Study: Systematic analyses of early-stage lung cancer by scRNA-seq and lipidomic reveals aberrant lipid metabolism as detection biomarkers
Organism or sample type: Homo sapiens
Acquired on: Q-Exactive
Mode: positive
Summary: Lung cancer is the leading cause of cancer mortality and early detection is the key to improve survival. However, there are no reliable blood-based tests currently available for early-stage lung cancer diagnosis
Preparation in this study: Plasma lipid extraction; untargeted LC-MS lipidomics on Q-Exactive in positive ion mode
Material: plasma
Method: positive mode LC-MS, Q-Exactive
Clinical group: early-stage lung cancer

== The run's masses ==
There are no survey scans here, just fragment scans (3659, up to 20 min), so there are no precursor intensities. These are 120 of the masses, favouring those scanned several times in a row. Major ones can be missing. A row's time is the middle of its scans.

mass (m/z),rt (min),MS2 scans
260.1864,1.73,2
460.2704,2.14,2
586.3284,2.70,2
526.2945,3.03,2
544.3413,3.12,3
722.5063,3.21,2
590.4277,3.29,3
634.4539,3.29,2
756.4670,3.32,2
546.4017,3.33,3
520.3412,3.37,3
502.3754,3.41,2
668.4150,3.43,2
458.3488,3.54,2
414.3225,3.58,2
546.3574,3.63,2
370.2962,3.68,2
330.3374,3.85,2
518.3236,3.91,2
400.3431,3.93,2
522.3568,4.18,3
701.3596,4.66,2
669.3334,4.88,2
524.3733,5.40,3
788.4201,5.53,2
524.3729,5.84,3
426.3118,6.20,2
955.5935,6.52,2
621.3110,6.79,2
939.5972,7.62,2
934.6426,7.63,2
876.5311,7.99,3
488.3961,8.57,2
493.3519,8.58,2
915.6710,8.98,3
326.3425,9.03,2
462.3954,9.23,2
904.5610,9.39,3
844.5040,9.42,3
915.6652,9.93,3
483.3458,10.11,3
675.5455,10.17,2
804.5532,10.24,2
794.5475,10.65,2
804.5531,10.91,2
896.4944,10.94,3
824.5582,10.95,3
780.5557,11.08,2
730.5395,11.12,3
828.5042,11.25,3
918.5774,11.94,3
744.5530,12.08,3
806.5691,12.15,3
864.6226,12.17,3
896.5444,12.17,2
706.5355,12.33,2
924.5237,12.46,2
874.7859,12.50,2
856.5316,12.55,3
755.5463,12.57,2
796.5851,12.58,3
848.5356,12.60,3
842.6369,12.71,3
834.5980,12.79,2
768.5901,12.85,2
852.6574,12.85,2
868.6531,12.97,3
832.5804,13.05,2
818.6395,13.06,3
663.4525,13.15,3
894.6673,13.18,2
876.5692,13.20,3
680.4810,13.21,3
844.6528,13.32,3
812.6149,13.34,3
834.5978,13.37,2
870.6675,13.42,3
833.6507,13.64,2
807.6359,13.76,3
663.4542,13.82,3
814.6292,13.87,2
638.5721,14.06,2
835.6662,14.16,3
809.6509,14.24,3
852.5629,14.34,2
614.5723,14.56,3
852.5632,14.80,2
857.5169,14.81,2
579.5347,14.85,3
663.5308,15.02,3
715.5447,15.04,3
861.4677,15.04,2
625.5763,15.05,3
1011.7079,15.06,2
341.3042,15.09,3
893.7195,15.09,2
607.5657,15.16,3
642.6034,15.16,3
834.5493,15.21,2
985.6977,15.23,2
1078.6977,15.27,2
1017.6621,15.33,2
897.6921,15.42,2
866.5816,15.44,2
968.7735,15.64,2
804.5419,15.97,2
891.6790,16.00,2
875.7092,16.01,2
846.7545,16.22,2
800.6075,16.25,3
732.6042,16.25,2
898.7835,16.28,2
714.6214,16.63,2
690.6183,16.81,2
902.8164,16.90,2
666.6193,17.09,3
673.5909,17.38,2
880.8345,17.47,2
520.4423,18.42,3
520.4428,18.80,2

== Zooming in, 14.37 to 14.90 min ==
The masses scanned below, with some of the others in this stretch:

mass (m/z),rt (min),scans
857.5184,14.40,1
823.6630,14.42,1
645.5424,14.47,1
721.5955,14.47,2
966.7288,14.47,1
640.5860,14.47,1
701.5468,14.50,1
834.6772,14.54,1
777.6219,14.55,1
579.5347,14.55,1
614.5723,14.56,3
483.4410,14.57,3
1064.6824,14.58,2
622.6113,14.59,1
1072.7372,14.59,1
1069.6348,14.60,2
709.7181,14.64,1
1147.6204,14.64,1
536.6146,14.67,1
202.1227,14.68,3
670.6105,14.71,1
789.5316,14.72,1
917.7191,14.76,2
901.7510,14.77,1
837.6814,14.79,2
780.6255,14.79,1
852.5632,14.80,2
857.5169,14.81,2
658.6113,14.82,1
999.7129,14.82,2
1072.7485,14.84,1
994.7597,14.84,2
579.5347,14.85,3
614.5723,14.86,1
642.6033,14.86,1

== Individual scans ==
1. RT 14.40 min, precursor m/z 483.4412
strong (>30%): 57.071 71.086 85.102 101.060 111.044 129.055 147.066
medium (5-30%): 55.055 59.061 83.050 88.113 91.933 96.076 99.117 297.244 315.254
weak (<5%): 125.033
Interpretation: Ion C30H59O4+, likely [M+H]+ of C30H58O4; structure open. Confidence 0.98. Class: Fatty Acyls.
Peak assignments:
m/z 315.254 C18H35O4+
m/z 297.244 C18H33O3+
m/z 147.066 C6H11O4+
m/z 129.055 C6H9O3+
m/z 111.044 C6H7O2+
m/z 101.060 C5H9O2+
m/z 99.117 C7H15+
m/z 85.102 C6H13+
m/z 83.050 C5H7O+
m/z 71.086 C5H11+
m/z 57.071 C4H9+
m/z 55.055 C4H7+
Possible structures for C30H58O4 [M+H]+ (probability):
bis(10-methylundecyl) hexanedioate, CC(C)CCCCCCCCCOC(=O)CCCCC(=O)OCCCCCCCCCC(C)C 0.24
didodecyl hexanedioate, CCCCCCCCCCCCOC(=O)CCCCC(=O)OCCCCCCCCCCCC 0.09
bis(2-ethyldecyl) hexanedioate, CCCCCCCCC(CC)COC(=O)CCCCC(=O)OCC(CC)CCCCCCCC 0.05
bis(2-butyloctyl) hexanedioate, CCCCCCC(CCCC)COC(=O)CCCCC(=O)OCC(CCCC)CCCCCC 0.04
none of these 0.58

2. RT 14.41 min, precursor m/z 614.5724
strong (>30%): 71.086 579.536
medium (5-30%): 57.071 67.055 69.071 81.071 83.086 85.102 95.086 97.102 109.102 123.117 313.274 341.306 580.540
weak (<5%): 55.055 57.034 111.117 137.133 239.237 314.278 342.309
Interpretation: DG 16:0_18:0, C37H72O5, [M+NH4]+; diacylglycerol by its class-specific fragments. Branching and the place of the chain on the backbone are not determined.
Peak assignments:
m/z 579.536 C37H71O4+
m/z 341.306 C21H41O3+
m/z 313.274 C19H37O3+
m/z 123.117 C9H15+
m/z 109.102 C8H13+
m/z 97.102 C7H13+
m/z 95.086 C7H11+
m/z 85.102 C6H13+
m/z 83.086 C6H11+
m/z 81.071 C6H9+
m/z 71.086 C5H11+
m/z 69.071 C5H9+
m/z 67.055 C5H7+
m/z 57.071 C4H9+

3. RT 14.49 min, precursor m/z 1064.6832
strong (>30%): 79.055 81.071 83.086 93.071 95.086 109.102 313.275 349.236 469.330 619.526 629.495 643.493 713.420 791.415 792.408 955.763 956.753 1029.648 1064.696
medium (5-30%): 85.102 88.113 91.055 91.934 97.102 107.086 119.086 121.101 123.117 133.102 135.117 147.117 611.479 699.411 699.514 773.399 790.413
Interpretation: Losses from the precursor: H2O + NH3 to 1029.648. Low-mass fragments fit 147.117 C11H15+, 135.117 C10H15+, 133.102 C10H13+, 123.117 C9H15+, 119.086 C9H11+, 109.102 C8H13+, 107.086 C8H11+, 97.102 C7H13+, 95.086 C7H11+, 93.071 C7H9+, 91.055 C7H7+, 88.113 C5H14N+, 85.102 C6H13+, 83.086 C6H11+, 81.071 C6H9+, 79.055 C6H7+. Formula: undetermined. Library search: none.

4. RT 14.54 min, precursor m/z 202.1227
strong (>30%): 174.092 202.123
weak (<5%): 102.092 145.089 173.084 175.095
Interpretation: [M+H]+ of C13H15NO; best candidate, uncertain: 6-ethoxy-2,4-dimethylquinoline, CCOc1ccc2nc(C)cc(C)c2c1. Confidence 0.66.
Peak assignments:
m/z 202.123 precursor
m/z 174.092 C11H12NO+
Possible structures for C13H15NO [M+H]+ (probability):
6-ethoxy-2,4-dimethylquinoline, CCOc1ccc2nc(C)cc(C)c2c1 0.66
none of these 0.34

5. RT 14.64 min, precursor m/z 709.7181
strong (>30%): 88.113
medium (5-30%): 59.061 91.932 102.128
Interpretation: Low-mass fragments fit 102.128 C6H16N+, 88.113 C5H14N+, 59.061 C2H7N2+. Formula candidates: C45H93N2O3+ 0.28. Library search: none.

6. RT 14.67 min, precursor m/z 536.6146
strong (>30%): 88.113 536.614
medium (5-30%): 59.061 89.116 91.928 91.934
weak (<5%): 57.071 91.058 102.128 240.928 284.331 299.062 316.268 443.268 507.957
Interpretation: Low-mass fragments fit 88.113 C5H14N+, 59.061 C2H7N2+. Formula candidates: C37H78N+ 0.35. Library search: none.

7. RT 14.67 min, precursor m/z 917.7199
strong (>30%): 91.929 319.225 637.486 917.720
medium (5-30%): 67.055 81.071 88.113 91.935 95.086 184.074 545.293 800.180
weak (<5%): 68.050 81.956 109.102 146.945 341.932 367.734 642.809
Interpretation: Ion formula probably C57H98NaO7+.
Peak assignments:
m/z 917.720 precursor
m/z 319.225 C18H32NaO3+
m/z 109.102 C8H13+
m/z 95.086 C7H11+
m/z 81.071 C6H9+
m/z 67.055 C5H7+

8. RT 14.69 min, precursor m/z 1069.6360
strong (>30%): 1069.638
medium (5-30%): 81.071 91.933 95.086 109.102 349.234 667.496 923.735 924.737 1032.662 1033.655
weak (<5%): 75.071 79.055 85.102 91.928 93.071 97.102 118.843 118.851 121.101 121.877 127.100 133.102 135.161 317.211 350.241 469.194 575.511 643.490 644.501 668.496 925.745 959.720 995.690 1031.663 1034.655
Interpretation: Low-mass fragments fit 133.102 C10H13+, 109.102 C8H13+, 97.102 C7H13+, 95.086 C7H11+, 93.071 C7H9+, 85.102 C6H13+, 81.071 C6H9+, 79.055 C6H7+. Formula: undetermined. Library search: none.

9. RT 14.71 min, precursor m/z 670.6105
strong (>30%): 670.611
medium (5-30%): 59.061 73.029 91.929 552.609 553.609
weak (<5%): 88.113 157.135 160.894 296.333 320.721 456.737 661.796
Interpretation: Ion formula C42H81NNaO3+; adduct and structure open. This ion alone may not settle the call.

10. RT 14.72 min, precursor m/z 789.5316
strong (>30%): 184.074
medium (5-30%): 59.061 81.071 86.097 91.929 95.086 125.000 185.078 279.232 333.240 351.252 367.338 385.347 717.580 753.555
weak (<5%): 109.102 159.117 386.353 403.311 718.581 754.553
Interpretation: Losses from the precursor: HCl to 753.555. Low-mass fragments fit 95.086 C7H11+, 86.097 C5H12N+, 81.071 C6H9+, 59.061 C2H7N2+. Formula: undetermined. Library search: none.

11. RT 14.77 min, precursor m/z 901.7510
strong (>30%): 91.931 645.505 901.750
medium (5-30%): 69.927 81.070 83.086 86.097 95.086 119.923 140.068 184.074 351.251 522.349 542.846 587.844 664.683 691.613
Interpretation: Low-mass fragments fit 95.086 C7H11+, 86.097 C5H12N+, 83.086 C6H11+, 81.070 C6H9+. Formula: undetermined. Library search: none.

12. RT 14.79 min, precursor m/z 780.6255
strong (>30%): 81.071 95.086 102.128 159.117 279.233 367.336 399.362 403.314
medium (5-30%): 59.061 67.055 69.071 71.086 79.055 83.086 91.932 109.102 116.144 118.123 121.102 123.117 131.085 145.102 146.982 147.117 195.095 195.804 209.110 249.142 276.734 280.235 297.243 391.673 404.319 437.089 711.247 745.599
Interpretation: Low-mass fragments fit 145.102 C11H13+, 123.117 C9H15+, 121.102 C9H13+, 118.123 C6H16NO+, 116.144 C7H18N+, 109.102 C8H13+, 102.128 C6H16N+, 95.086 C7H11+, 83.086 C6H11+, 81.071 C6H9+, 79.055 C6H7+, 71.086 C5H11+, 69.071 C5H9+, 67.055 C5H7+, 59.061 C2H7N2+. Formula: undetermined. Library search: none.

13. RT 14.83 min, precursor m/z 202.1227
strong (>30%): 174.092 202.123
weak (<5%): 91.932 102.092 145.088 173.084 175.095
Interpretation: [M+H]+ of C13H15NO; best candidate, uncertain: 6-ethoxy-2,4-dimethylquinoline, CCOc1ccc2nc(C)cc(C)c2c1. Confidence 0.66.
Peak assignments:
m/z 202.123 precursor
m/z 174.092 C11H12NO+
Possible structures for C13H15NO [M+H]+ (probability):
6-ethoxy-2,4-dimethylquinoline, CCOc1ccc2nc(C)cc(C)c2c1 0.66
none of these 0.34

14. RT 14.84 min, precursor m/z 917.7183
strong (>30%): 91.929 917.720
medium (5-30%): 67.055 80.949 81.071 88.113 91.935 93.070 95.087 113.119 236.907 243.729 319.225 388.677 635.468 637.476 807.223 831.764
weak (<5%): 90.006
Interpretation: Ion formula probably C57H98NaO7+. A better scan would help confirm this.

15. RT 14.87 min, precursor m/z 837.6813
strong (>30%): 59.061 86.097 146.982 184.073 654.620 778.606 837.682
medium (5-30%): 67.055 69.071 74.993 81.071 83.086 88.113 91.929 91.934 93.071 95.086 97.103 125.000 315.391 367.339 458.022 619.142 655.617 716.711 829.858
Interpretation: Ion C47H95N2NaO6P+, likely [M+Na]+ of C47H95N2O6P; structure open. Confidence 0.85. Class: Sphingolipids.
Peak assignments:
m/z 837.682 precursor
m/z 716.711 C44H95NO3P+
m/z 97.103 C7H13+
m/z 95.086 C7H11+
m/z 93.071 C7H9+
m/z 88.113 C5H14N+
m/z 86.097 C5H12N+
m/z 83.086 C6H11+
m/z 81.071 C6H9+
m/z 69.071 C5H9+
m/z 67.055 C5H7+
m/z 59.061 C2H7N2+

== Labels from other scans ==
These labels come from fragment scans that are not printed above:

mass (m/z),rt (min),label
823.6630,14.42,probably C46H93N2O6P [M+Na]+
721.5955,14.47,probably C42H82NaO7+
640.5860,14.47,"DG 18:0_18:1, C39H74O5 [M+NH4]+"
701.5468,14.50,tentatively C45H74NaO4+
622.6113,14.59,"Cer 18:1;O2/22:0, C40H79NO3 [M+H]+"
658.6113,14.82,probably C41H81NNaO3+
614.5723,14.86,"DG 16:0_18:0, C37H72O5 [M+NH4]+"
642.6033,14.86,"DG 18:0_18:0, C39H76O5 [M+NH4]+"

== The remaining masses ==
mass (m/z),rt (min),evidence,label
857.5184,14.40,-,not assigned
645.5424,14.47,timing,probably [M+Na]+ of the molecule that gives 640.5860 (DG 18:0_18:1)
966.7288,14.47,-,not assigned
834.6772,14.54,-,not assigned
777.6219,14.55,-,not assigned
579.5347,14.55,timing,probably [M+H-H2O]+ of the molecule that gives 614.5723 (DG 16:0_18:0)
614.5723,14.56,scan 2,"DG 16:0_18:0, C37H72O5 [M+NH4]+"
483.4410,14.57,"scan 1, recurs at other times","probably C30H58O4 [M+H]+ (perhaps background, or a peak's tail)"
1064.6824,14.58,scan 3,not assigned
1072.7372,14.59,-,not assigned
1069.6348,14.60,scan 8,not assigned
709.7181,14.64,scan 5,not assigned
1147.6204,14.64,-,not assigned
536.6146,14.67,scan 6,not assigned
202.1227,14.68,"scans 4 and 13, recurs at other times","tentatively 6-ethoxy-2,4-dimethylquinoline, C13H15NO [M+H]+ (perhaps background, or a peak's tail)"
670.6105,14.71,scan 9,probably C42H81NNaO3+
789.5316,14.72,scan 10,not assigned
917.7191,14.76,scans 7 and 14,tentatively C57H98NaO7+
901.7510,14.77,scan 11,not assigned
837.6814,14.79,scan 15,probably C47H95N2O6P [M+Na]+
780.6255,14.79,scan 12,not assigned
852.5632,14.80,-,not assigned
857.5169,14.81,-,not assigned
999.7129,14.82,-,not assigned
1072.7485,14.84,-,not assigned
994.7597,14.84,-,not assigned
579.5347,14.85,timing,probably [M+H-H2O]+ of the molecule that gives 614.5723 (DG 16:0_18:0)

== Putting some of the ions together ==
- At 14.47 min, 2 masses probably come from one molecule, DG 18:0_18:1 (C39H74O5): 640.5860 [M+NH4]+ and 645.5424 [M+Na]+.
- At 14.56 min, 2 masses probably come from one molecule, DG 16:0_18:0 (C37H72O5): 614.5723 [M+NH4]+ and 579.5347 [M+H-H2O]+.
- At 14.86 min, 2 masses probably come from one molecule, DG 16:0_18:0 (C37H72O5): 614.5723 [M+NH4]+ and 579.5347 [M+H-H2O]+.